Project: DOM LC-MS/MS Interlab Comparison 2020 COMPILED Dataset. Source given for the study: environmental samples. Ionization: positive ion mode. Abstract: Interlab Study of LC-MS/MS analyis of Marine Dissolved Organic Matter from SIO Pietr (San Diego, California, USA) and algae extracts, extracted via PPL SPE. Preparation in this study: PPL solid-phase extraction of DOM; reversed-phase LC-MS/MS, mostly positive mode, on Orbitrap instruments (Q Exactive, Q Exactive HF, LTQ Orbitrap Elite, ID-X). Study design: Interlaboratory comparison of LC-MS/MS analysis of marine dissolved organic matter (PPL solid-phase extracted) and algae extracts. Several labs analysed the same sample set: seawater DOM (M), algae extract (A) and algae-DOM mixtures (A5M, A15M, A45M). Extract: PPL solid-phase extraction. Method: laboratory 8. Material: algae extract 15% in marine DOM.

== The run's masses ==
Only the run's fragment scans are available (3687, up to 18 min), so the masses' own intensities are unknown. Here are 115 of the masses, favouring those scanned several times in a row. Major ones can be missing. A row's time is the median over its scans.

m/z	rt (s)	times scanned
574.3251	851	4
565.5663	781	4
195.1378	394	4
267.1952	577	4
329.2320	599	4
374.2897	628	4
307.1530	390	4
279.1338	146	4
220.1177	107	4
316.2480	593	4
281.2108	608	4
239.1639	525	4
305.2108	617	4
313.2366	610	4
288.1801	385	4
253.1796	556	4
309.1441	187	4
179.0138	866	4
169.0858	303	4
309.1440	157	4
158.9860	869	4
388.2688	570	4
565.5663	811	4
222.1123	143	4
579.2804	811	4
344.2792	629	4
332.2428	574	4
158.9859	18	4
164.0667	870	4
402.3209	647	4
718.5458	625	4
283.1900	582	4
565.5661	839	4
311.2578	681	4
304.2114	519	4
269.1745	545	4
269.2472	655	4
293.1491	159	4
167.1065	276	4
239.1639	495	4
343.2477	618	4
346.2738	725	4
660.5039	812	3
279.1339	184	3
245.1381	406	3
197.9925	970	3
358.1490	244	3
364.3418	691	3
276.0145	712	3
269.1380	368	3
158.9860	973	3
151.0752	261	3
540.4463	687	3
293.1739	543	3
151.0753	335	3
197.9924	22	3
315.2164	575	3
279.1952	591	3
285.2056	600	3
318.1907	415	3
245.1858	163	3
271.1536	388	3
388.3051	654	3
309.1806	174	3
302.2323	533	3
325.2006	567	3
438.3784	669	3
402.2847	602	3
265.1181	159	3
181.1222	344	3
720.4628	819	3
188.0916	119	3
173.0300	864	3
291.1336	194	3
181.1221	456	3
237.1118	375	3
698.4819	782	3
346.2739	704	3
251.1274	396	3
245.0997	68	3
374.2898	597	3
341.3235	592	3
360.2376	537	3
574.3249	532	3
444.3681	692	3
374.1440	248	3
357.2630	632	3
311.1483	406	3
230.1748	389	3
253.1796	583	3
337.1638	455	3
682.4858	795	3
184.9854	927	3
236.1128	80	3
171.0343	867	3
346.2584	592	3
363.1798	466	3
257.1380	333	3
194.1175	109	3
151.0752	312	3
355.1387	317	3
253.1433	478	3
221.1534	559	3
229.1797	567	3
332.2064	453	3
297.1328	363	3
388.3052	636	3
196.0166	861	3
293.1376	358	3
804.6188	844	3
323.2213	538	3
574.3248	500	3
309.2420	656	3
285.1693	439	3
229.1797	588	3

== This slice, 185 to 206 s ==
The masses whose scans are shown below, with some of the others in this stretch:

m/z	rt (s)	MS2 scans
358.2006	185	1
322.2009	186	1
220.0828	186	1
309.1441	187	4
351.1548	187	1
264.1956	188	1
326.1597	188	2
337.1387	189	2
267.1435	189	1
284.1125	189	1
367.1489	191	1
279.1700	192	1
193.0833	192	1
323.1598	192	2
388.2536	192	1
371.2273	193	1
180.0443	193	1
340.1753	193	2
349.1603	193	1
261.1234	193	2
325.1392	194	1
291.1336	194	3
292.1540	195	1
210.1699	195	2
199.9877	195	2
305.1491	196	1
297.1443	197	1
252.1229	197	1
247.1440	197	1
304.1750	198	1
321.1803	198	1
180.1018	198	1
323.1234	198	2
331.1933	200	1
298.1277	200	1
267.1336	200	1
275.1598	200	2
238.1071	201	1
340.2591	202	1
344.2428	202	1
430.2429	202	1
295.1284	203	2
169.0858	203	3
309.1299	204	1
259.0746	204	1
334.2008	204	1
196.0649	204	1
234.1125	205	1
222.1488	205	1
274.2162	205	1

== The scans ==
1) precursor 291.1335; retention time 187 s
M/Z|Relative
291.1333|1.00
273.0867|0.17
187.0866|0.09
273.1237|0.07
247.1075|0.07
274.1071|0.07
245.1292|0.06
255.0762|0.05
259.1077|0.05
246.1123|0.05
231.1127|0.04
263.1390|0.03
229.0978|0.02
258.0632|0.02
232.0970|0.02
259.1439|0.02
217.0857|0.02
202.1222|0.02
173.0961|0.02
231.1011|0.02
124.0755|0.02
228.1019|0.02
Ion formula C15H19N2O4+; adduct and structure open. Possibly formed in the source. Confidence 0.99.
Annotated peaks:
124.0755 C7H10NO+
173.0961 C12H13O+
187.0866 C11H11N2O+
202.1222 C13H16NO+
217.0857 C13H13O3+
228.1019 C14H14NO2+
229.0978 C13H13N2O2+
231.1011 C14H15O3+
231.1127 C13H15N2O2+
232.0970 C13H14NO3+
245.1292 C14H17N2O2+
246.1123 C14H16NO3+
247.1075 C13H15N2O3+
259.1077 C14H15N2O3+
263.1390 C14H19N2O3+
273.1237 C15H17N2O3+
274.1071 C15H16NO4+
291.1333 precursor

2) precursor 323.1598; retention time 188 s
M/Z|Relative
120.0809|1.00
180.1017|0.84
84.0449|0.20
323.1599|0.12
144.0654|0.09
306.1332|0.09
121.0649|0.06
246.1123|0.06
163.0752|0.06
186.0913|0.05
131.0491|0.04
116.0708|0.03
Ion formula C16H23N2O5+; adduct and structure open. Confidence 1.00. Likely class: Carboxylic acids and derivatives.
Annotated peaks:
84.0449 C4H6NO+
120.0809 C8H10N+
121.0649 C8H9O+
144.0654 C6H10NO3+
163.0752 C10H11O2+
180.1017 C10H14NO2+
186.0913 C12H12NO+
246.1123 C14H16NO3+
306.1332 C16H20NO5+
323.1599 precursor

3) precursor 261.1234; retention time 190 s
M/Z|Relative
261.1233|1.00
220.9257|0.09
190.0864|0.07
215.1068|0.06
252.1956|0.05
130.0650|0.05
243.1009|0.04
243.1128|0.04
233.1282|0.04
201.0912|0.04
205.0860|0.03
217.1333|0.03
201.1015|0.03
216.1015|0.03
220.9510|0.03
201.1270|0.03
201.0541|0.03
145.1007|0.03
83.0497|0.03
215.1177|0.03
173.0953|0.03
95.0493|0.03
Best ion formula, uncertain: C14H17N2O3+. Confidence 0.65.
Annotated peaks:
83.0497 C5H7O+
95.0493 C6H7O+
130.0650 C9H8N+
145.1007 C11H13+
190.0864 C11H12NO2+
201.0541 C12H9O3+
201.0912 C13H13O2+
205.0860 C12H13O3+
215.1177 C13H15N2O+
216.1015 C13H14NO2+
217.1333 C13H17N2O+
233.1282 C13H17N2O2+
243.1128 C14H15N2O2+
261.1233 precursor

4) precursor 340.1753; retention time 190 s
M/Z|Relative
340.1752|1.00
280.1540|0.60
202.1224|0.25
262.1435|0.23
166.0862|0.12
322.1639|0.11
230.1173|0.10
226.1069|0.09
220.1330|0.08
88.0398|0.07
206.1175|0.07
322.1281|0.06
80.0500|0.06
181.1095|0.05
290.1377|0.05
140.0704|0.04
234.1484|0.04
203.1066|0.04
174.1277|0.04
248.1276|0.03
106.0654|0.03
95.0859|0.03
C17H26NO6+; most likely C17H25NO6 as [M+H]+. No structure assigned. Confidence 0.92.
Annotated peaks:
80.0500 C5H6N+
88.0398 C3H6NO2+
95.0859 C7H11+
106.0654 C7H8N+
140.0704 C7H10NO2+
166.0862 C9H12NO2+
174.1277 C12H16N+
202.1224 C13H16NO+
203.1066 C13H15O2+
206.1175 C12H16NO2+
220.1330 C13H18NO2+
226.1069 C11H16NO4+
230.1173 C14H16NO2+
234.1484 C14H20NO2+
248.1276 C14H18NO3+
262.1435 C15H20NO3+
280.1540 C15H22NO4+
340.1752 precursor

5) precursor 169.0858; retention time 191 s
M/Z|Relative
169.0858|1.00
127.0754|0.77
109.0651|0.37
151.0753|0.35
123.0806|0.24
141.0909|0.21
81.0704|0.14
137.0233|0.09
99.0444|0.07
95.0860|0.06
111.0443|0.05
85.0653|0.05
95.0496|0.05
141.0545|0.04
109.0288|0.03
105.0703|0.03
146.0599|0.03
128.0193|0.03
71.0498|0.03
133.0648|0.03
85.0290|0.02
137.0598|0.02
C9H13O3+; most likely C9H12O3 as [M+H]+. No structure assigned. This scan alone may not settle the call. Confidence 0.86.
Annotated peaks:
81.0704 C6H9+
85.0653 C5H9O+
95.0496 C6H7O+
95.0860 C7H11+
99.0444 C5H7O2+
109.0288 C6H5O2+
109.0651 C7H9O+
111.0443 C6H7O2+
123.0806 C8H11O+
127.0754 C7H11O2+
141.0545 C7H9O3+
141.0909 C8H13O2+
151.0753 C9H11O2+
169.0858 precursor
Ranked candidates for C9H12O3 [M+H]+:
3-methyl-4,7-dioxooct-2-enal, CC(=O)CCC(=O)C(C)=CC=O (0.06)
3-acetyl-4-methylhex-3-ene-2,5-dione, CC(=O)C(C)=C(C(C)=O)C(C)=O (0.04)
4-acetylhept-3-ene-2,6-dione, CC(=O)C=C(CC(C)=O)C(C)=O (0.04)
CC(=O)C1=C(C)OC2OCCC12 (0.04)
not listed (0.82)

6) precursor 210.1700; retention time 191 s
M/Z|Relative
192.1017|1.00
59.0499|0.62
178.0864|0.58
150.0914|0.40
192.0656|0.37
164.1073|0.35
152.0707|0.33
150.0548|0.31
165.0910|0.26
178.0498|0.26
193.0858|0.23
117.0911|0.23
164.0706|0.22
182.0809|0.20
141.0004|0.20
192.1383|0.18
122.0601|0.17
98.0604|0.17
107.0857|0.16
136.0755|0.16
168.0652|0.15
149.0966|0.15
Ion formula C9H24NO4+; adduct and structure open. This scan alone may not settle the call.

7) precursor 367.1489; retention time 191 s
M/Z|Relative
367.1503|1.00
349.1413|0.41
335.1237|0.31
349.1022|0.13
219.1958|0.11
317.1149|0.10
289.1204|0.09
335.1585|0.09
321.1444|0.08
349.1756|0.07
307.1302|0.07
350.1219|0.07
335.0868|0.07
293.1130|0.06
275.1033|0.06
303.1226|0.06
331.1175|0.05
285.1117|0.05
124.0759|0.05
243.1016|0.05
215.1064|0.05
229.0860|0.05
Best ion formula, uncertain: C17H23N2O7+. This scan alone may not settle the call.

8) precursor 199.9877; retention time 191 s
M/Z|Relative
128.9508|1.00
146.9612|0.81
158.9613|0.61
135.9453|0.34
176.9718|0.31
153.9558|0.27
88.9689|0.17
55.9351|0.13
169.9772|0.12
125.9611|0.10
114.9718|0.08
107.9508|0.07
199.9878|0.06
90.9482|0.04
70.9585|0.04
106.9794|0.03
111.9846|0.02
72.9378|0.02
Reads as inorganic or metal-containing ion. Confidence 0.80.

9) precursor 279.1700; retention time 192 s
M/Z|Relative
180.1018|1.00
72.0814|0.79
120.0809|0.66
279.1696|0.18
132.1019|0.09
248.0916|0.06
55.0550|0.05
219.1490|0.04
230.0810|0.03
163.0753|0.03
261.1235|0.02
[M+H]+ of C15H22N2O3; a weak lead is COC(=O)C(Cc1ccccc1)NC(=O)C(N)C(C)C or something close to it. Confidence 0.51. Likely class: Carboxylic acids and derivatives.
Annotated peaks:
55.0550 C4H7+
72.0814 C4H10N+
120.0809 C8H10N+
132.1019 C6H14NO2+
180.1018 C10H14NO2+
279.1696 precursor
Ranked candidates for C15H22N2O3 [M+H]+:
COC(=O)C(Cc1ccccc1)NC(=O)C(N)C(C)C (0.35)
methyl 2-(2-aminopentanoylamino)-3-phenylpropanoate, CCCC(N)C(=O)NC(Cc1ccccc1)C(=O)OC (0.08)
not listed (0.57)

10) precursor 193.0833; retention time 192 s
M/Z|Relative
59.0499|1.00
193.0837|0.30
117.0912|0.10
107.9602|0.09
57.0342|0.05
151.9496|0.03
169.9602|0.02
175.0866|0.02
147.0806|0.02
C9H14NaO3+; most likely C9H14O3 as [M+Na]+. No structure assigned. This scan alone may not settle the call. Confidence 0.72.
Annotated peaks:
57.0342 C3H5O+
59.0499 C3H7O+
117.0912 C6H13O2+
193.0837 precursor

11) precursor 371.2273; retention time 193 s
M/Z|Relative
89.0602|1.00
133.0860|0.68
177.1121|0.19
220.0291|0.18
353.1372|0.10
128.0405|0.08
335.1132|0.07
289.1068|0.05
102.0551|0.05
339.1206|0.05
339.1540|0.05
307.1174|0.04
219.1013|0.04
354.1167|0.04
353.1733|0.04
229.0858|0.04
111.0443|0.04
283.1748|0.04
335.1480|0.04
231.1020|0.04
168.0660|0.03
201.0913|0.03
[M+H]+ of C16H34O9; probably Octaethylene glycol, OCCOCCOCCOCCOCCOCCOCCOCCO or a near isomer. Confidence 0.74.
Annotated peaks:
89.0602 C4H9O2+
133.0860 C6H13O3+
177.1121 C8H17O4+
Ranked candidates for C16H34O9 [M+H]+:
Octaethylene glycol, OCCOCCOCCOCCOCCOCCOCCOCCO (0.35)
not listed (0.65)

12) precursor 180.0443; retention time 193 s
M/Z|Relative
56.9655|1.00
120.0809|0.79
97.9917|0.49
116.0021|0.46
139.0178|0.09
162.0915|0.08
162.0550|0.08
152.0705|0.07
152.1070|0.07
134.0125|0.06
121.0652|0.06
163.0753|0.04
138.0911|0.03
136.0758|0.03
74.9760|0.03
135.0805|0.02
Likely calcium adduct ion: CaC6H10N3O+. Confidence 0.77.

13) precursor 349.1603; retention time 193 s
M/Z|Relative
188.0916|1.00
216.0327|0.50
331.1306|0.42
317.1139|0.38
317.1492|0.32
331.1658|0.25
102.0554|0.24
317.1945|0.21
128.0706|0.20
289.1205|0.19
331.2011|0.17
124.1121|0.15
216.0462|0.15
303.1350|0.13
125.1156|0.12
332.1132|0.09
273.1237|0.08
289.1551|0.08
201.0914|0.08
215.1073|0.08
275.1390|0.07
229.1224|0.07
[M+H]+ of C14H24N2O8; a weak lead is O=C(O)CCN(CCC(=O)O)CCN(CCC(=O)O)CCC(=O)O or something close to it.

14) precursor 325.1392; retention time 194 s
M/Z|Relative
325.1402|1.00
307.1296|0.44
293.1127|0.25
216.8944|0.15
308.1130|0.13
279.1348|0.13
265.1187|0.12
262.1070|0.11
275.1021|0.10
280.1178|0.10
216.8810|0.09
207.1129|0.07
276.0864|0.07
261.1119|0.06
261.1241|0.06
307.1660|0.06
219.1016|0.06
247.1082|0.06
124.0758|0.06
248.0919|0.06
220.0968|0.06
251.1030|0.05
Best ion formula, uncertain: C15H21N2O6+. This scan alone may not settle the call. Confidence 0.86.
Annotated peaks:
124.0758 C7H10NO+
207.1129 C11H15N2O2+
219.1016 C13H15O3+
220.0968 C12H14NO3+
247.1082 C13H15N2O3+
248.0919 C13H14NO4+
251.1030 C12H15N2O4+
261.1241 C14H17N2O3+
262.1070 C14H16NO4+
265.1187 C13H17N2O4+
276.0864 C14H14NO5+
279.1348 C14H19N2O4+
280.1178 C14H18NO5+
293.1127 C14H17N2O5+
307.1296 C15H19N2O5+
308.1130 C15H18NO6+
325.1402 precursor

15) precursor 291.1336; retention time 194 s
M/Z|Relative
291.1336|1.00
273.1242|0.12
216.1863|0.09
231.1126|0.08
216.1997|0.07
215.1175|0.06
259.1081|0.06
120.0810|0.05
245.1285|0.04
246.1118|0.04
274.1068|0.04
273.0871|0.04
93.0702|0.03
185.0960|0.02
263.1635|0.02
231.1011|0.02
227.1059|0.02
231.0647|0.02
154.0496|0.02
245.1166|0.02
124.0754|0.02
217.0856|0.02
Ion formula C15H19N2O4+; adduct and structure open. Confidence 0.99.
Annotated peaks:
93.0702 C7H9+
120.0810 C8H10N+
124.0754 C7H10NO+
154.0496 C7H8NO3+
185.0960 C13H13O+
215.1175 C13H15N2O+
217.0856 C13H13O3+
231.0647 C13H11O4+
231.1011 C14H15O3+
231.1126 C13H15N2O2+
245.1285 C14H17N2O2+
259.1081 C14H15N2O3+
273.1242 C15H17N2O3+
291.1336 precursor

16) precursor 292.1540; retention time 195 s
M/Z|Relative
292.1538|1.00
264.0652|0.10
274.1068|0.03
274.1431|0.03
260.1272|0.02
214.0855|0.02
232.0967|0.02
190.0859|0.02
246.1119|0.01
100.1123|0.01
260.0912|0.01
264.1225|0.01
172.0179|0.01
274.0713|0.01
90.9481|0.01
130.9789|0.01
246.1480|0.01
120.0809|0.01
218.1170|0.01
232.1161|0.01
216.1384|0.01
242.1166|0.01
Best ion formula, uncertain: C16H22NO4+.

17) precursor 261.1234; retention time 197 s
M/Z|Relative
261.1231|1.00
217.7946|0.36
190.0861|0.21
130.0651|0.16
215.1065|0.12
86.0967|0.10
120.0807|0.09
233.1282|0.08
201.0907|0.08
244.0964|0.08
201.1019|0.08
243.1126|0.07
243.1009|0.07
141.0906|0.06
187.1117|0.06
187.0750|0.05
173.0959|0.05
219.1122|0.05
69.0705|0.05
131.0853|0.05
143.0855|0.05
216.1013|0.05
Best ion formula, uncertain: C14H17N2O3+. Confidence 0.77.
Annotated peaks:
69.0705 C5H9+
86.0967 C5H12N+
120.0807 C8H10N+
130.0651 C9H8N+
131.0853 C10H11+
141.0906 C8H13O2+
143.0855 C11H11+
173.0959 C12H13O+
187.0750 C12H11O2+
187.1117 C13H15O+
190.0861 C11H12NO2+
201.0907 C13H13O2+
201.1019 C12H13N2O+
216.1013 C13H14NO2+
219.1122 C12H15N2O2+
233.1282 C13H17N2O2+
243.1126 C14H15N2O2+
244.0964 C14H14NO3+
261.1231 precursor

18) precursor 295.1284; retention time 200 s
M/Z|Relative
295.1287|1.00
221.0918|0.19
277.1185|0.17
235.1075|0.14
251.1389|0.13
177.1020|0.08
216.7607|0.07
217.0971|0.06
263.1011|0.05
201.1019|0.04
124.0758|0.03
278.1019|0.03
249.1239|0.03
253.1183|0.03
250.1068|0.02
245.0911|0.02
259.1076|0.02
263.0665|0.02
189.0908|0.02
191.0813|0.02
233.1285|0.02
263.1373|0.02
C14H19N2O5+; most likely C14H18N2O5 as [M+H]+. No structure assigned. Confidence 0.83.
Annotated peaks:
124.0758 C7H10NO+
177.1020 C10H13N2O+
189.0908 C12H13O2+
191.0813 C10H11N2O2+
201.1019 C12H13N2O+
217.0971 C12H13N2O2+
221.0918 C11H13N2O3+
233.1285 C13H17N2O2+
235.1075 C12H15N2O3+
249.1239 C13H17N2O3+
250.1068 C13H16NO4+
251.1389 C13H19N2O3+
253.1183 C12H17N2O4+
259.1076 C14H15N2O3+
277.1185 C14H17N2O4+
278.1019 C14H16NO5+
295.1287 precursor

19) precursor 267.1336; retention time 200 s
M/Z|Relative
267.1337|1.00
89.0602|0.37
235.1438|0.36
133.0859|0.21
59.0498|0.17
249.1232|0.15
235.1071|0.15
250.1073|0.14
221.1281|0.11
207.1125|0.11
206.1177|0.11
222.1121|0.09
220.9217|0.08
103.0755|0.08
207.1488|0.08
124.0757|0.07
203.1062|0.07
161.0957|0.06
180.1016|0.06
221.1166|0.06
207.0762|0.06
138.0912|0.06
C13H19N2O4+; most likely C13H18N2O4 as [M+H]+. No structure assigned. Confidence 0.71.
Annotated peaks:
59.0498 C3H7O+
89.0602 C4H9O2+
103.0755 C5H11O2+
124.0757 C7H10NO+
133.0859 C6H13O3+
138.0912 C8H12NO+
161.0957 C11H13O+
180.1016 C10H14NO2+
206.1177 C12H16NO2+
207.0762 C10H11N2O3+
207.1125 C11H15N2O2+
221.1281 C12H17N2O2+
222.1121 C12H16NO3+
235.1071 C12H15N2O3+
249.1232 C13H17N2O3+
250.1073 C13H16NO4+
267.1337 precursor

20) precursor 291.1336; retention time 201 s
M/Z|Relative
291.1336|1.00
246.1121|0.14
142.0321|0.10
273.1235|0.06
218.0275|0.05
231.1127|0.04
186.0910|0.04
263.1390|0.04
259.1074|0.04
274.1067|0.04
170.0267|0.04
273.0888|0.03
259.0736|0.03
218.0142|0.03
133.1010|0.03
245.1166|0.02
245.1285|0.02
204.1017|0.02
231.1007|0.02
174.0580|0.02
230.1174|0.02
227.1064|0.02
Best ion formula, uncertain: C15H19N2O4+. Confidence 0.65.
Annotated peaks:
133.1010 C10H13+
186.0910 C12H12NO+
204.1017 C12H14NO2+
230.1174 C14H16NO2+
231.1127 C13H15N2O2+
245.1285 C14H17N2O2+
246.1121 C14H16NO3+
259.1074 C14H15N2O3+
263.1390 C14H19N2O3+
273.1235 C15H17N2O3+
291.1336 precursor

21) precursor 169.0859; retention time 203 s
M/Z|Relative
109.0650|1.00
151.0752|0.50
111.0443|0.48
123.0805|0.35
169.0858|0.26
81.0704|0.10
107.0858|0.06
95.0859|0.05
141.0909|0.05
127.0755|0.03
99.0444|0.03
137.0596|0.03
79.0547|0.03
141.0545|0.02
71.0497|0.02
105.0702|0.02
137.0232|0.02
Ion formula C9H13O3+; adduct and structure open. Confidence 1.00.
Annotated peaks:
81.0704 C6H9+
95.0859 C7H11+
107.0858 C8H11+
109.0650 C7H9O+
111.0443 C6H7O2+
123.0805 C8H11O+
141.0909 C8H13O2+
151.0752 C9H11O2+
169.0858 precursor

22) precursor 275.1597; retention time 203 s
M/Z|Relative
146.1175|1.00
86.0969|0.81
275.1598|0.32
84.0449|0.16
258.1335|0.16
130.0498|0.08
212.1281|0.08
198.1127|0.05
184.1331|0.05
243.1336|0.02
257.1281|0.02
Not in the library, but it fragments like gamma-Glutamylleucine (CC(C)CC(NC(=O)CCC(N)C(=O)O)C(=O)O) offset by +14.0157 = +CH2. That gives C12H22N2O5 ([M+H]+). Reads as one more CH2 (methylated form or homolog).
Annotated peaks:
84.0449 C4H6NO+
86.0969 C5H12N+
130.0498 C5H8NO3+
146.1175 C7H16NO2+
184.1331 C10H18NO2+
198.1127 C10H16NO3+
212.1281 C11H18NO3+
243.1336 C11H19N2O4+
258.1335 C12H20NO5+
275.1598 precursor

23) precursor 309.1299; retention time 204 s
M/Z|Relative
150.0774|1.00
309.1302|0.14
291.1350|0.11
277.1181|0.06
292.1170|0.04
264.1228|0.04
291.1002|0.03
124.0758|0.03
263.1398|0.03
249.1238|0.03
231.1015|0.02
C12H17N6O4+; most likely C12H16N6O4 as [M+H]+. No structure assigned. Confidence 0.94.
Annotated peaks:
150.0774 C6H8N5+
309.1302 precursor
Ranked candidates for C12H16N6O4 [M+H]+:
CNC(=O)C1OC(n2cnc3c(NC)ncnc32)C(O)C1O (0.27)
not listed (0.73)

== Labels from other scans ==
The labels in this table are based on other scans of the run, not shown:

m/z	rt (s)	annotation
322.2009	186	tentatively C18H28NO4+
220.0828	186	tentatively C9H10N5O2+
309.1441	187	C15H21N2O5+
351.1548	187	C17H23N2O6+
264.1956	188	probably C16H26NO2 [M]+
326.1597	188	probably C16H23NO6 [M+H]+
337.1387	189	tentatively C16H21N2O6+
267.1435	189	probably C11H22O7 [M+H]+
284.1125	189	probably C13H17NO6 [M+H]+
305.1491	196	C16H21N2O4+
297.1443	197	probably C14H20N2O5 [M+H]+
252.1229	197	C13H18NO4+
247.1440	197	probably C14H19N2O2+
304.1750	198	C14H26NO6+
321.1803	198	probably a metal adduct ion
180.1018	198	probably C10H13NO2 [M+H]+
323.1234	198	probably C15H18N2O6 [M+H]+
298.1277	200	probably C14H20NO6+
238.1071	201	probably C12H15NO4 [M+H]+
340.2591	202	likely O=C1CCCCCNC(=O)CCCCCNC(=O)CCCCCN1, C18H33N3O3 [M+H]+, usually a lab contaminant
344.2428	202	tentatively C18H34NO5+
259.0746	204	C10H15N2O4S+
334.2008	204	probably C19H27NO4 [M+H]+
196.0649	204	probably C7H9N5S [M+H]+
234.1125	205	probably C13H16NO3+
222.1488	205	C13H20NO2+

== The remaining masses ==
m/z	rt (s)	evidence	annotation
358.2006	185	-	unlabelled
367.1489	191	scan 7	tentatively C17H23N2O7+
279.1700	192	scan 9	tentatively COC(=O)C(Cc1ccccc1)NC(=O)C(N)C(C)C or an isomer, C15H22N2O3 [M+H]+
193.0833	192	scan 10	probably C9H14O3 [M+Na]+
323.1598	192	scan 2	C16H23N2O5+
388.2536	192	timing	probably [M+NH4]+ of the molecule that gives 371.2273 (likely Octaethylene glycol or an isomer), usually a lab contaminant
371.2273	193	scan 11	likely Octaethylene glycol or an isomer, C16H34O9 [M+H]+, usually a lab contaminant
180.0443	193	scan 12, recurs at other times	probably a calcium adduct ion (perhaps background, or a peak's tail)
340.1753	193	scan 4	probably C17H25NO6 [M+H]+
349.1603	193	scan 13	tentatively O=C(O)CCN(CCC(=O)O)CCN(CCC(=O)O)CCC(=O)O or an isomer, C14H24N2O8 [M+H]+, usually a lab contaminant
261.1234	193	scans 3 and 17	tentatively C14H17N2O3+
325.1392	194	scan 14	tentatively C15H21N2O6+
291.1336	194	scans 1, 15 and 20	C15H19N2O4+
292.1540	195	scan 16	tentatively C16H22NO4+
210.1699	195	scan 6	probably C9H24NO4+
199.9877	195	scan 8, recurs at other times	probably an inorganic or metal-containing ion (perhaps background, or a peak's tail)
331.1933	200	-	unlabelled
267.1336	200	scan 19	probably C13H18N2O4 [M+H]+
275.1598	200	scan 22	probably C12H22N2O5 [M+H]+
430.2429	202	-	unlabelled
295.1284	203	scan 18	probably C14H18N2O5 [M+H]+
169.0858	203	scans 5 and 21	probably C9H12O3 [M+H]+
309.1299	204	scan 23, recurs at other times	probably C12H16N6O4 [M+H]+ (perhaps background, or a peak's tail)
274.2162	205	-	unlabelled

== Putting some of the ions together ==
- At 193 s, 2 masses probably come from one molecule, likely Octaethylene glycol or an isomer (C16H34O9), usually a lab contaminant: 371.2273 [M+H]+ and 388.2536 [M+NH4]+.